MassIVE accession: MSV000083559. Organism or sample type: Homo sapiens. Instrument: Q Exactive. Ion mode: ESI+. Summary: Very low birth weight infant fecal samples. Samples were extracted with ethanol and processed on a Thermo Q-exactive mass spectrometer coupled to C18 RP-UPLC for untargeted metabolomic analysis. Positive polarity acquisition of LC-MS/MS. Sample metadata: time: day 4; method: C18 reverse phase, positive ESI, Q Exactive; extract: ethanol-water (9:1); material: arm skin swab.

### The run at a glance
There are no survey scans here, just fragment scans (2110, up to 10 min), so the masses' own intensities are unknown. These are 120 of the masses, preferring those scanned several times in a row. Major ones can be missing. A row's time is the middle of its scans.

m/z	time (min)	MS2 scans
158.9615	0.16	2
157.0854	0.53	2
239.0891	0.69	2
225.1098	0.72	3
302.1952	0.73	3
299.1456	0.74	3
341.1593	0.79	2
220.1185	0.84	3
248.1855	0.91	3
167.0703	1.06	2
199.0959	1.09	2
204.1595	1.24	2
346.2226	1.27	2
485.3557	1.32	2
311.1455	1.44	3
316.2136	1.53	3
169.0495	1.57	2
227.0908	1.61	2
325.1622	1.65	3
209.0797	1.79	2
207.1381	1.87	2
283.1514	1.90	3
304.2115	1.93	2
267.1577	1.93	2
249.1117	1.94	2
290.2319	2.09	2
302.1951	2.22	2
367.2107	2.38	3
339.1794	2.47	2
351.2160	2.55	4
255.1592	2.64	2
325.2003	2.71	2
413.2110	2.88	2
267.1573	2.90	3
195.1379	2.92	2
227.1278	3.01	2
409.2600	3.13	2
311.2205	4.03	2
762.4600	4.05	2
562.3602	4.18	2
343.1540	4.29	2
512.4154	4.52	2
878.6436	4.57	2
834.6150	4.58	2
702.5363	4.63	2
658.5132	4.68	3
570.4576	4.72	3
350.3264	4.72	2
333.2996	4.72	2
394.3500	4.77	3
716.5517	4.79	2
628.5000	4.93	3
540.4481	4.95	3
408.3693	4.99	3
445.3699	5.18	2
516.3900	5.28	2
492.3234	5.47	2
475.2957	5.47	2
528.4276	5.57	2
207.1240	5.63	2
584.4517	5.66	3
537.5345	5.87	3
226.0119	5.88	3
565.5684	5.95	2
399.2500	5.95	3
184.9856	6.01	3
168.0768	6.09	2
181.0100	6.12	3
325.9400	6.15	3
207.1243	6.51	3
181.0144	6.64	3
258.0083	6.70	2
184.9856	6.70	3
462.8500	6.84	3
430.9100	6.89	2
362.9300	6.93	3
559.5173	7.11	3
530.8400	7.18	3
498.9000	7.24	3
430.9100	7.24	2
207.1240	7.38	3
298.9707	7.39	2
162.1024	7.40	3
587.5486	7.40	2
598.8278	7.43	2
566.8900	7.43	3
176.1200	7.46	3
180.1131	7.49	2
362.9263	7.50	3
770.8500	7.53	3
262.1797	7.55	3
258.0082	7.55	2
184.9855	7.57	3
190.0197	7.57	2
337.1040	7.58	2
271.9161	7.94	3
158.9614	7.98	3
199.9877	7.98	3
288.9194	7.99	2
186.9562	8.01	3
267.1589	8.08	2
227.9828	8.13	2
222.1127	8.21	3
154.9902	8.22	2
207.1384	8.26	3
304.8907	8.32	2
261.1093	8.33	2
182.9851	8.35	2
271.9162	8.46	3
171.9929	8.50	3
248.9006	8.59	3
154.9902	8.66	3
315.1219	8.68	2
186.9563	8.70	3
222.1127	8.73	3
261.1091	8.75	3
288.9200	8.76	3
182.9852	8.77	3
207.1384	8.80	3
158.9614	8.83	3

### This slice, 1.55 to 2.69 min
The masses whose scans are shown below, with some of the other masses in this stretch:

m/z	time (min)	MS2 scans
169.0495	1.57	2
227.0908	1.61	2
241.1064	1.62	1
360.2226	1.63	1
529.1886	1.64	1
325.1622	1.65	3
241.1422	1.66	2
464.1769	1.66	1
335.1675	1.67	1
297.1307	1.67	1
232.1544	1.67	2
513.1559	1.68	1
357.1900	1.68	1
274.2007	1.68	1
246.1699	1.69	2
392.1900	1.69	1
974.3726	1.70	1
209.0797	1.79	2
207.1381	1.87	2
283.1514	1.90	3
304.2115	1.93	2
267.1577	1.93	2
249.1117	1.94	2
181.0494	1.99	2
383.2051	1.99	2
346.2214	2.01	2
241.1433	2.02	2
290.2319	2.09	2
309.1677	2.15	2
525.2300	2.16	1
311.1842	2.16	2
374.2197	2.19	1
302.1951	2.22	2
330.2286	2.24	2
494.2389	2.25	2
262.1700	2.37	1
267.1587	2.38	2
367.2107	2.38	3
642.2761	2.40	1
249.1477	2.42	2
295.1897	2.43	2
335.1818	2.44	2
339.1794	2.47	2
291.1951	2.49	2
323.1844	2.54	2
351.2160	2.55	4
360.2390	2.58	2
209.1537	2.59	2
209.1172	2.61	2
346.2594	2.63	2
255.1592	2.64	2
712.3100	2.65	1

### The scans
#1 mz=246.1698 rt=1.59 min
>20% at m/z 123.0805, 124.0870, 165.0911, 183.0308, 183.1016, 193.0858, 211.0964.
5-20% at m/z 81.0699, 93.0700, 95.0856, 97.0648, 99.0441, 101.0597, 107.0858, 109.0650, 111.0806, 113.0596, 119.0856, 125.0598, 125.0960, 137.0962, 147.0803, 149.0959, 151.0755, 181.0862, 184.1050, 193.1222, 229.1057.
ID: Ion C12H24NO4+, likely [M+NH4]+ of C12H20O4; structure open.
Peak formulas, by exact mass: 193.1222: C12H17O2+ (loss of 2 H2O + NH3); 183.1016: C10H15O3+; 165.0911: C10H13O2+; 151.0755: C9H11O2+; 149.0959: C10H13O+; 147.0803: C10H11O+; 137.0962: C9H13O+; 125.0598: C7H9O2+; 119.0856: C9H11+; 113.0596: C6H9O2+; 111.0806: C7H11O+; 109.0650: C7H9O+; 107.0858: C8H11+; 101.0597: C5H9O2+; 99.0441: C5H7O2+; 97.0648: C6H9O+; 95.0856: C7H11+; 93.0700: C7H9+; 81.0699: C6H9+

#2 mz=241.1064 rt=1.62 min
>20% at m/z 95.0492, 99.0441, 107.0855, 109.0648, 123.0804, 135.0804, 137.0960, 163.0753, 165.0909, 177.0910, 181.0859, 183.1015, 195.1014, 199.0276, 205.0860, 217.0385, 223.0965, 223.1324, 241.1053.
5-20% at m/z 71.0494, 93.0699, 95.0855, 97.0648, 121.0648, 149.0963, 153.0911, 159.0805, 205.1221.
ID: Composition C12H17O5+; not identified further. This scan alone may not settle the call.
Peak formulas, by exact mass: 241.1053: C12H17O5+ precursor; 223.0965: C12H15O4+ (loss of H2O); 205.0860: C12H13O3+ (loss of 2 H2O); 195.1014: C11H15O3+ (loss of CH2O2); 183.1015: C10H15O3+ (loss of C2H2O2); 181.0859: C10H13O3+ (loss of C2H4O2); 177.0910: C11H13O2+ (loss of CH2O2 + H2O); 165.0909: C10H13O2+ (loss of C2H4O3); 163.0753: C10H11O2+ (loss of C2H6O3); 159.0805: C11H11O+; 153.0911: C9H13O2+ (loss of C3H4O3); 149.0963: C10H13O+ (loss of C2H4O4); 137.0960: C9H13O+; 121.0648: C8H9O+; 109.0648: C7H9O+; 107.0855: C8H11+; 99.0441: C5H7O2+; 97.0648: C6H9O+; 95.0855: C7H11+; 95.0492: C6H7O+; 93.0699: C7H9+; 71.0494: C4H7O+

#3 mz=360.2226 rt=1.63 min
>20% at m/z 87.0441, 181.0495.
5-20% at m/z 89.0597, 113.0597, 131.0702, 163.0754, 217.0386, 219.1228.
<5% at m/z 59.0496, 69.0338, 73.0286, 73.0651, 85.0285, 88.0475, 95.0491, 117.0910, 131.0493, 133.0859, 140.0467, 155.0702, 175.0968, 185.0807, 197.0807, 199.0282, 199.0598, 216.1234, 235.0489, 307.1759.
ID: Ion formula probably C14H34NO9+.
Peak formulas, by exact mass: 181.0495: C9H9O4+; 175.0968: C8H15O4+; 163.0754: C10H11O2+; 155.0702: C8H11O3+; 131.0702: C6H11O3+; 113.0597: C6H9O2+; 89.0597: C4H9O2+; 87.0441: C4H7O2+; 73.0286: C3H5O2+

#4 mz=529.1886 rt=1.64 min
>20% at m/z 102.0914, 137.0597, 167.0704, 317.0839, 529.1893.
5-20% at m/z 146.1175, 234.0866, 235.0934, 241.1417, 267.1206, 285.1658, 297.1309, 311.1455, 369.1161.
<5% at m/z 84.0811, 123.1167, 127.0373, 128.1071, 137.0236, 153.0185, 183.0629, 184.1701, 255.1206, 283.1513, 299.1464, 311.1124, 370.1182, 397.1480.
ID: Ion C22H34NaO13+, likely [M+Na]+ of C22H34O13; structure open.
Peak formulas, by exact mass: 529.1893: C22H34NaO13+ precursor; 397.1480: C17H26NaO9+; 317.0839: C11H18NaO9+; 311.1455: C14H24NaO6+; 311.1124: C15H19O7+; 299.1464: C13H24NaO6+; 297.1309: C13H22NaO6+; 285.1658: C13H26NaO5+; 283.1513: C13H24NaO5+; 267.1206: C12H20NaO5+; 255.1206: C11H20NaO5+; 241.1417: C11H22NaO4+; 235.0934: C11H16NaO4+; 234.0866: C11H15NaO4+•; 183.0629: C7H12NaO4+; 167.0704: C9H11O3+; 153.0185: C7H5O4+; 137.0597: C8H9O2+; 137.0236: C7H5O3+; 127.0373: C4H8NaO3+; 123.1167: C9H15+

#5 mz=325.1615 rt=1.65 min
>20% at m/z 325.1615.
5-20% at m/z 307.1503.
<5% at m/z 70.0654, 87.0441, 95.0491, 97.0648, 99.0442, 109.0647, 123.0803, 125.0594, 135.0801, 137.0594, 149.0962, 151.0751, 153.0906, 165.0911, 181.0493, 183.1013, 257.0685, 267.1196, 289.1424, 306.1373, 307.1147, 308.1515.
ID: Ion formula probably C15H26NaO6+. This scan alone may not settle the call.
Peak formulas, by exact mass: 325.1615: C15H26NaO6+ precursor; 307.1503: C15H24NaO5+ (loss of H2O); 267.1196: C12H20NaO5+ (loss of C3H6O); 183.1013: C10H15O3+; 165.0911: C10H13O2+; 153.0906: C9H13O2+; 151.0751: C9H11O2+; 149.0962: C10H13O+; 137.0594: C8H9O2+; 125.0594: C7H9O2+; 109.0647: C7H9O+; 99.0442: C5H7O2+; 97.0648: C6H9O+; 95.0491: C6H7O+; 87.0441: C4H7O2+

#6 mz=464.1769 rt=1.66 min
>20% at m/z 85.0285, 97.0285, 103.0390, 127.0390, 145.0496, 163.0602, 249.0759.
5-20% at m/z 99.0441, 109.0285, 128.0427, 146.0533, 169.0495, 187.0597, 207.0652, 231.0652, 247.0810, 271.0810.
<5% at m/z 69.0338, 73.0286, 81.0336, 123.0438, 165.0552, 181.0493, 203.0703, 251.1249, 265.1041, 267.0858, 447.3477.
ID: Tentatively COc1cc(OC2OC(COC(=O)CC(C)(O)CC(=O)O)C(O)C(O)C2O)ccc1O or a related isomer (C19H26O12, [M+NH4]+).
Peak formulas, by exact mass: 271.0810: C12H15O7+; 267.0858: C13H15O6+; 249.0759: C13H13O5+; 247.0810: C10H15O7+; 231.0652: C13H11O4+; 207.0652: C11H11O4+; 187.0597: C8H11O5+; 181.0493: C9H9O4+; 169.0495: C8H9O4+; 163.0602: C6H11O5+; 145.0496: C6H9O4+; 127.0390: C6H7O3+; 123.0438: C7H7O2+; 109.0285: C6H5O2+; 103.0390: C4H7O3+; 99.0441: C5H7O2+; 97.0285: C5H5O2+; 85.0285: C4H5O2+; 69.0338: C4H5O+
Ranked candidates for C19H26O12 [M+NH4]+: 0.28 COc1cc(OC2OC(COC(=O)CC(C)(O)CC(=O)O)C(O)C(O)C2O)ccc1O; 0.72 none of these

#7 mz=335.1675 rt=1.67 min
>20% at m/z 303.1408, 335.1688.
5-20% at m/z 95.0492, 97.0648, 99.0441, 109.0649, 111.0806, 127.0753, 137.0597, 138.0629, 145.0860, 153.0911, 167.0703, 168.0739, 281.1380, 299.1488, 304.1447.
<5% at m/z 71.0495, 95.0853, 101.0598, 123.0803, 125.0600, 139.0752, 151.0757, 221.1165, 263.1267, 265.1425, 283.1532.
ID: Ion formula probably C13H28NaO8+.
Peak formulas, by exact mass: 335.1688: C13H28NaO8+ precursor; 303.1408: C12H24NaO7+ (loss of CH4O); 167.0703: C9H11O3+; 153.0911: C9H13O2+; 145.0860: C7H13O3+; 137.0597: C8H9O2+; 127.0753: C7H11O2+; 111.0806: C7H11O+; 109.0649: C7H9O+; 101.0598: C5H9O2+; 99.0441: C5H7O2+; 97.0648: C6H9O+; 95.0492: C6H7O+; 71.0495: C4H7O+

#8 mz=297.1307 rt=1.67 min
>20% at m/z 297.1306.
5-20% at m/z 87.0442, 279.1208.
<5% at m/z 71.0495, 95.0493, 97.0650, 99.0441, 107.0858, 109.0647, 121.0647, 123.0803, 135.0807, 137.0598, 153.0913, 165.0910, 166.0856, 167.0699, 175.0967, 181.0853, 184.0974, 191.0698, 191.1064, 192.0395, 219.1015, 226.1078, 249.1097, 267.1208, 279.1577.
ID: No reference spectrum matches. No formula scored well. Mass differences fit H2O to 279.1208, CH2O to 267.1208. Small ions: 107.0858 C8H11+, 87.0442 C4H7O2+, 71.0495 C4H7O+.

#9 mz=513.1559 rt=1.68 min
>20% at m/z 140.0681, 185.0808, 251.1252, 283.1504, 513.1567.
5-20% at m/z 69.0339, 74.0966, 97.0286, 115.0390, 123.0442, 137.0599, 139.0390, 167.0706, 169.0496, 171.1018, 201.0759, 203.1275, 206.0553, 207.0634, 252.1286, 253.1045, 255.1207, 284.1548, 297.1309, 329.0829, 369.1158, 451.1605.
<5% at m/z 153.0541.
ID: Ion C21H30NaO13+, likely [M+Na]+ of C21H30O13; structure open.
Peak formulas, by exact mass: 513.1567: C21H30NaO13+ precursor; 329.0829: C12H18NaO9+; 297.1309: C13H22NaO6+; 283.1504: C13H24NaO5+; 255.1207: C11H20NaO5+; 253.1045: C11H18NaO5+; 251.1252: C12H20NaO4+; 207.0634: C9H12NaO4+; 206.0553: C9H11NaO4+•; 203.1275: C10H19O4+; 201.0759: C9H13O5+; 185.0808: C9H13O4+; 171.1018: C9H15O3+; 169.0496: C8H9O4+; 167.0706: C9H11O3+; 153.0541: C8H9O3+; 139.0390: C7H7O3+; 137.0599: C8H9O2+; 123.0442: C7H7O2+; 115.0390: C5H7O3+; 97.0286: C5H5O2+; 69.0339: C4H5O+
Ranked candidates for C21H30O13 [M+Na]+: 0.06 COc1cc(CO)cc(OC)c1OC1OC(COC(=O)CC(C)(O)CC(=O)O)C(O)C(O)C1O (in silico); 0.04 COc1cc(OC2OC(COC(=O)CC(C)(O)CC(=O)O)C(O)C(O)C2O)cc(OC)c1OC (in silico); 0.90 none of these

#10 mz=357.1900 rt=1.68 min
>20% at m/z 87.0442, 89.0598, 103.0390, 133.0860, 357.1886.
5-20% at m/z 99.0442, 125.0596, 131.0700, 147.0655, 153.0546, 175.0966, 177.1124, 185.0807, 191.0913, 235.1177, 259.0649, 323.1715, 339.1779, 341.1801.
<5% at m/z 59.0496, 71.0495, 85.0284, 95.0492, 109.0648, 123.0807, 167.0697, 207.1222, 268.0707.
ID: Ion formula probably C18H29O7+.
Peak formulas, by exact mass: 357.1886: C18H29O7+ precursor; 235.1177: C10H19O6+; 207.1222: C9H19O5+; 191.0913: C8H15O5+; 185.0807: C9H13O4+; 177.1124: C8H17O4+; 175.0966: C8H15O4+; 167.0697: C9H11O3+; 153.0546: C8H9O3+; 147.0655: C6H11O4+; 133.0860: C6H13O3+; 131.0700: C6H11O3+; 125.0596: C7H9O2+; 109.0648: C7H9O+; 103.0390: C4H7O3+; 99.0442: C5H7O2+; 95.0492: C6H7O+; 89.0598: C4H9O2+; 87.0442: C4H7O2+; 85.0284: C4H5O2+; 71.0495: C4H7O+; 59.0496: C3H7O+
Ranked candidates for C18H28O7 [M+H]+: 0.14 COc1ccccc1OC1(C)COCCOCCOCCOCCO1; 0.10 COc1ccc(OC2(C)COCCOCCOCCOCCO2)cc1; 0.76 none of these

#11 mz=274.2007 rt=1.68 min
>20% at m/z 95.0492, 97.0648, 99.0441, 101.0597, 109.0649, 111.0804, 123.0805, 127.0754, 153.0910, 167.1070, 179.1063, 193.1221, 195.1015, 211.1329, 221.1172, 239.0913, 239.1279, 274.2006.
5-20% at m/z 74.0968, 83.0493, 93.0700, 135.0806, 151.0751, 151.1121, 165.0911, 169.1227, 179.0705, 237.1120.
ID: Composition C14H28NO4+; not identified further. This scan alone may not settle the call.
Peak formulas, by exact mass: 274.2006: C14H28NO4+ precursor; 211.1329: C12H19O3+; 193.1221: C12H17O2+; 179.1063: C11H15O2+; 169.1227: C10H17O2+; 127.0754: C7H11O2+; 111.0804: C7H11O+; 109.0649: C7H9O+; 101.0597: C5H9O2+; 99.0441: C5H7O2+; 97.0648: C6H9O+; 95.0492: C6H7O+; 93.0700: C7H9+; 83.0493: C5H7O+

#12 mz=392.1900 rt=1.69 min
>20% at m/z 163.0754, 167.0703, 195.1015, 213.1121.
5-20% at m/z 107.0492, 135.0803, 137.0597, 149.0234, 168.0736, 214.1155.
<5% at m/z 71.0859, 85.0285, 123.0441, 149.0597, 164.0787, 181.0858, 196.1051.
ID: Tentatively Dihydrosyringin, COc1cc(CCCO)cc(OC)c1OC1OC(CO)C(O)C(O)C1O or a related isomer (C17H26O9, [M+NH4]+). Likely class: Organooxygen compounds.
Peak formulas, by exact mass: 213.1121: C11H17O4+; 195.1015: C11H15O3+; 167.0703: C9H11O3+; 163.0754: C10H11O2+; 149.0234: C8H5O3+; 137.0597: C8H9O2+; 107.0492: C7H7O+; 85.0285: C4H5O2+

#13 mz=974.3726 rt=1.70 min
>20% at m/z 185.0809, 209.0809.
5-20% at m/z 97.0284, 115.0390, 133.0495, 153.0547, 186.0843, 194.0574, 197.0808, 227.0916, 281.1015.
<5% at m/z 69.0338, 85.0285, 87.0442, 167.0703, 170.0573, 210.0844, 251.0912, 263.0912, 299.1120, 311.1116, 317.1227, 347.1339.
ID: Ion formula probably C40H64NO26+.
Peak formulas, by exact mass: 317.1227: C14H21O8+; 281.1015: C14H17O6+; 263.0912: C14H15O5+; 251.0912: C13H15O5+; 227.0916: C11H15O5+; 209.0809: C11H13O4+; 197.0808: C10H13O4+; 185.0809: C9H13O4+; 153.0547: C8H9O3+; 133.0495: C5H9O4+; 115.0390: C5H7O3+; 97.0284: C5H5O2+

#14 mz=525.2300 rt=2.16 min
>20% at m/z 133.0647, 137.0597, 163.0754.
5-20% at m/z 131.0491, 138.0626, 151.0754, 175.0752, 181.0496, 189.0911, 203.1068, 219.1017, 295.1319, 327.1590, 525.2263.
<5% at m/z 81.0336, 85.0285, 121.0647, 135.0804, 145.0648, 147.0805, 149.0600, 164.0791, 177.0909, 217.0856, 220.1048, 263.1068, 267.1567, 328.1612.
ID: Tentatively Secoisolariciresinol monoglucoside, COc1cc(CC(CO)C(COC2OC(CO)C(O)C(O)C2O)Cc2ccc(O)c(OC)c2)ccc1O or a related isomer (C26H36O11, [M+H]+). Likely class: Lignan glycosides.
Peak formulas, by exact mass: 327.1590: C20H23O4+; 219.1017: C13H15O3+; 203.1068: C13H15O2+; 189.0911: C12H13O2+; 181.0496: C9H9O4+; 175.0752: C11H11O2+; 163.0754: C10H11O2+; 151.0754: C9H11O2+; 137.0597: C8H9O2+; 133.0647: C9H9O+; 131.0491: C9H7O+; 121.0647: C8H9O+
Ranked candidates for C26H36O11 [M+H]+: 0.27 Secoisolariciresinol monoglucoside, COc1cc(CC(CO)C(COC2OC(CO)C(O)C(O)C2O)Cc2ccc(O)c(OC)c2)ccc1O; 0.73 none of these

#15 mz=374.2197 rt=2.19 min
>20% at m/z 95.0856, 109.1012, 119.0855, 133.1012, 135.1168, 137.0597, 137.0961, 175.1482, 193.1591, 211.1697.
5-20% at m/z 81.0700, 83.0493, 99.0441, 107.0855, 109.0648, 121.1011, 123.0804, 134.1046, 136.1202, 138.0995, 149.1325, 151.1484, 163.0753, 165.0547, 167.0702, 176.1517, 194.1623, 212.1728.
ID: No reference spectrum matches. No formula scored well. Small ions: 151.1484 C11H19+, 149.1325 C11H17+, 135.1168 C10H15+, 133.1012 C10H13+, 119.0855 C9H11+, 109.1012 C8H13+, 107.0855 C8H11+, 95.0856 C7H11+, 81.0700 C6H9+.

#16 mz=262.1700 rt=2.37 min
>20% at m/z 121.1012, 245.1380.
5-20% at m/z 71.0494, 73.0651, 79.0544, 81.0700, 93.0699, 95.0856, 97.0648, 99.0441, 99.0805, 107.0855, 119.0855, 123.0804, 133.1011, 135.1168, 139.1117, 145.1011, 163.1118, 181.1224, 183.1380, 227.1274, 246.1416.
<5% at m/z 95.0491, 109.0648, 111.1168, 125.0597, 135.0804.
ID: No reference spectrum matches. No formula scored well. Small ions: 95.0856 C7H11+, 81.0700 C6H9+, 73.0651 C4H9O+, 71.0494 C4H7O+.

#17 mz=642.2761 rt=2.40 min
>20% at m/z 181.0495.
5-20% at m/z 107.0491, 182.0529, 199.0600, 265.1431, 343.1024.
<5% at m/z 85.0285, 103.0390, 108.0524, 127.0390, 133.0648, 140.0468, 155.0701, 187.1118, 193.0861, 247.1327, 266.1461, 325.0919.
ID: Tentatively COc1cc(C(=O)OCC2OC(OC3CC4(C)COC(C)(C3)C4(O)C=CC(C)=CC(=O)O)C(O)C(O)C2O)cc(OC)c1O or a related isomer (C30H40O14, [M+NH4]+).
Peak formulas, by exact mass: 343.1024: C15H19O9+; 265.1431: C15H21O4+; 199.0600: C9H11O5+; 181.0495: C9H9O4+; 155.0701: C8H11O3+; 107.0491: C7H7O+

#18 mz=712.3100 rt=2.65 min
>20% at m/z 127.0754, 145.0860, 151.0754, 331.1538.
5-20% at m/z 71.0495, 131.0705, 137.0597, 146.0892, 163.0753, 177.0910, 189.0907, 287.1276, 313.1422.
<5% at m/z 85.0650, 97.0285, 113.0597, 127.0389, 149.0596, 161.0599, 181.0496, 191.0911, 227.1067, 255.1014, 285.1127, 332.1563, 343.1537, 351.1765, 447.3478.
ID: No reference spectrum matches. Candidate ion formulas, none certain: C41H46NO10+, score 0.12. Small ions: 131.0705 C6H11O3+, 71.0495 C4H7O+.

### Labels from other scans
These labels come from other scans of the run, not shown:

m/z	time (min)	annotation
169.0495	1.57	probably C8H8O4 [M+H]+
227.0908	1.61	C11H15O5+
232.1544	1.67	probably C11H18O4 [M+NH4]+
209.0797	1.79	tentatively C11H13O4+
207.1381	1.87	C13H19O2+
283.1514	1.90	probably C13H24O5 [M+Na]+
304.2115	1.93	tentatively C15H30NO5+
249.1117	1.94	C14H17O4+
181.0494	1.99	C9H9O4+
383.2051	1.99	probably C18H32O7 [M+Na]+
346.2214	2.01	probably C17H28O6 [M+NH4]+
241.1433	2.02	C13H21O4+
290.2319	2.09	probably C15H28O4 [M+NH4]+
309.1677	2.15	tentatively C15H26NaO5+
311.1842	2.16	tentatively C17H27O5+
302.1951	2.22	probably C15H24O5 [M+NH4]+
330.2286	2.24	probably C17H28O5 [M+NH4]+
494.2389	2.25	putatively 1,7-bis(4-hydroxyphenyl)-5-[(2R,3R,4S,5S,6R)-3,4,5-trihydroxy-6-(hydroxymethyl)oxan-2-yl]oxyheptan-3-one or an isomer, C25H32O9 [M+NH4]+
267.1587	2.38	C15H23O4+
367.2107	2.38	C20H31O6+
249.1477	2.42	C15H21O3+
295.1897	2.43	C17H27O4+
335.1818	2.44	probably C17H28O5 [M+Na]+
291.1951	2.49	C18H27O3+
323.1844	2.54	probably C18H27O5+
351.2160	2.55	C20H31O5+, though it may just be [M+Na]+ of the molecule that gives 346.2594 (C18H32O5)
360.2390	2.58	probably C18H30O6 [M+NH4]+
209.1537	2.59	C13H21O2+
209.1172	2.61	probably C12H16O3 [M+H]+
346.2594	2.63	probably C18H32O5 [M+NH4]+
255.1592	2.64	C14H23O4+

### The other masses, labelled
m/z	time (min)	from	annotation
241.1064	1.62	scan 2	probably C12H17O5+
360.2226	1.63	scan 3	tentatively C14H34NO9+
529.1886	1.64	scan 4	probably C22H34O13 [M+Na]+
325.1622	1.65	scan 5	tentatively C15H26NaO6+
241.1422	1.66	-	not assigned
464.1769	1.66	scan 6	tentatively COc1cc(OC2OC(COC(=O)CC(C)(O)CC(=O)O)C(O)C(O)C2O)ccc1O or an isomer, C19H26O12 [M+NH4]+
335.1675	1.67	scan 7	tentatively C13H28NaO8+
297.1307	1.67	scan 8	not assigned
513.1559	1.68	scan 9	probably C21H30O13 [M+Na]+
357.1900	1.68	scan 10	tentatively C18H29O7+
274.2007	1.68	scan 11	probably C14H28NO4+
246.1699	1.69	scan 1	probably C12H20O4 [M+NH4]+
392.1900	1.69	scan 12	tentatively Dihydrosyringin or an isomer, C17H26O9 [M+NH4]+
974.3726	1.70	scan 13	tentatively C40H64NO26+
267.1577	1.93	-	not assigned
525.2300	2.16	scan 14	tentatively Secoisolariciresinol monoglucoside or an isomer, C26H36O11 [M+H]+
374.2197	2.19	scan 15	not assigned
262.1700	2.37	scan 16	not assigned
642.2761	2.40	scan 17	tentatively COc1cc(C(=O)OCC2OC(OC3CC4(C)COC(C)(C3)C4(O)C=CC(C)=CC(=O)O)C(O)C(O)C2O)cc(OC)c1O or an isomer, C30H40O14 [M+NH4]+
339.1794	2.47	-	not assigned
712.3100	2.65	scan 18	not assigned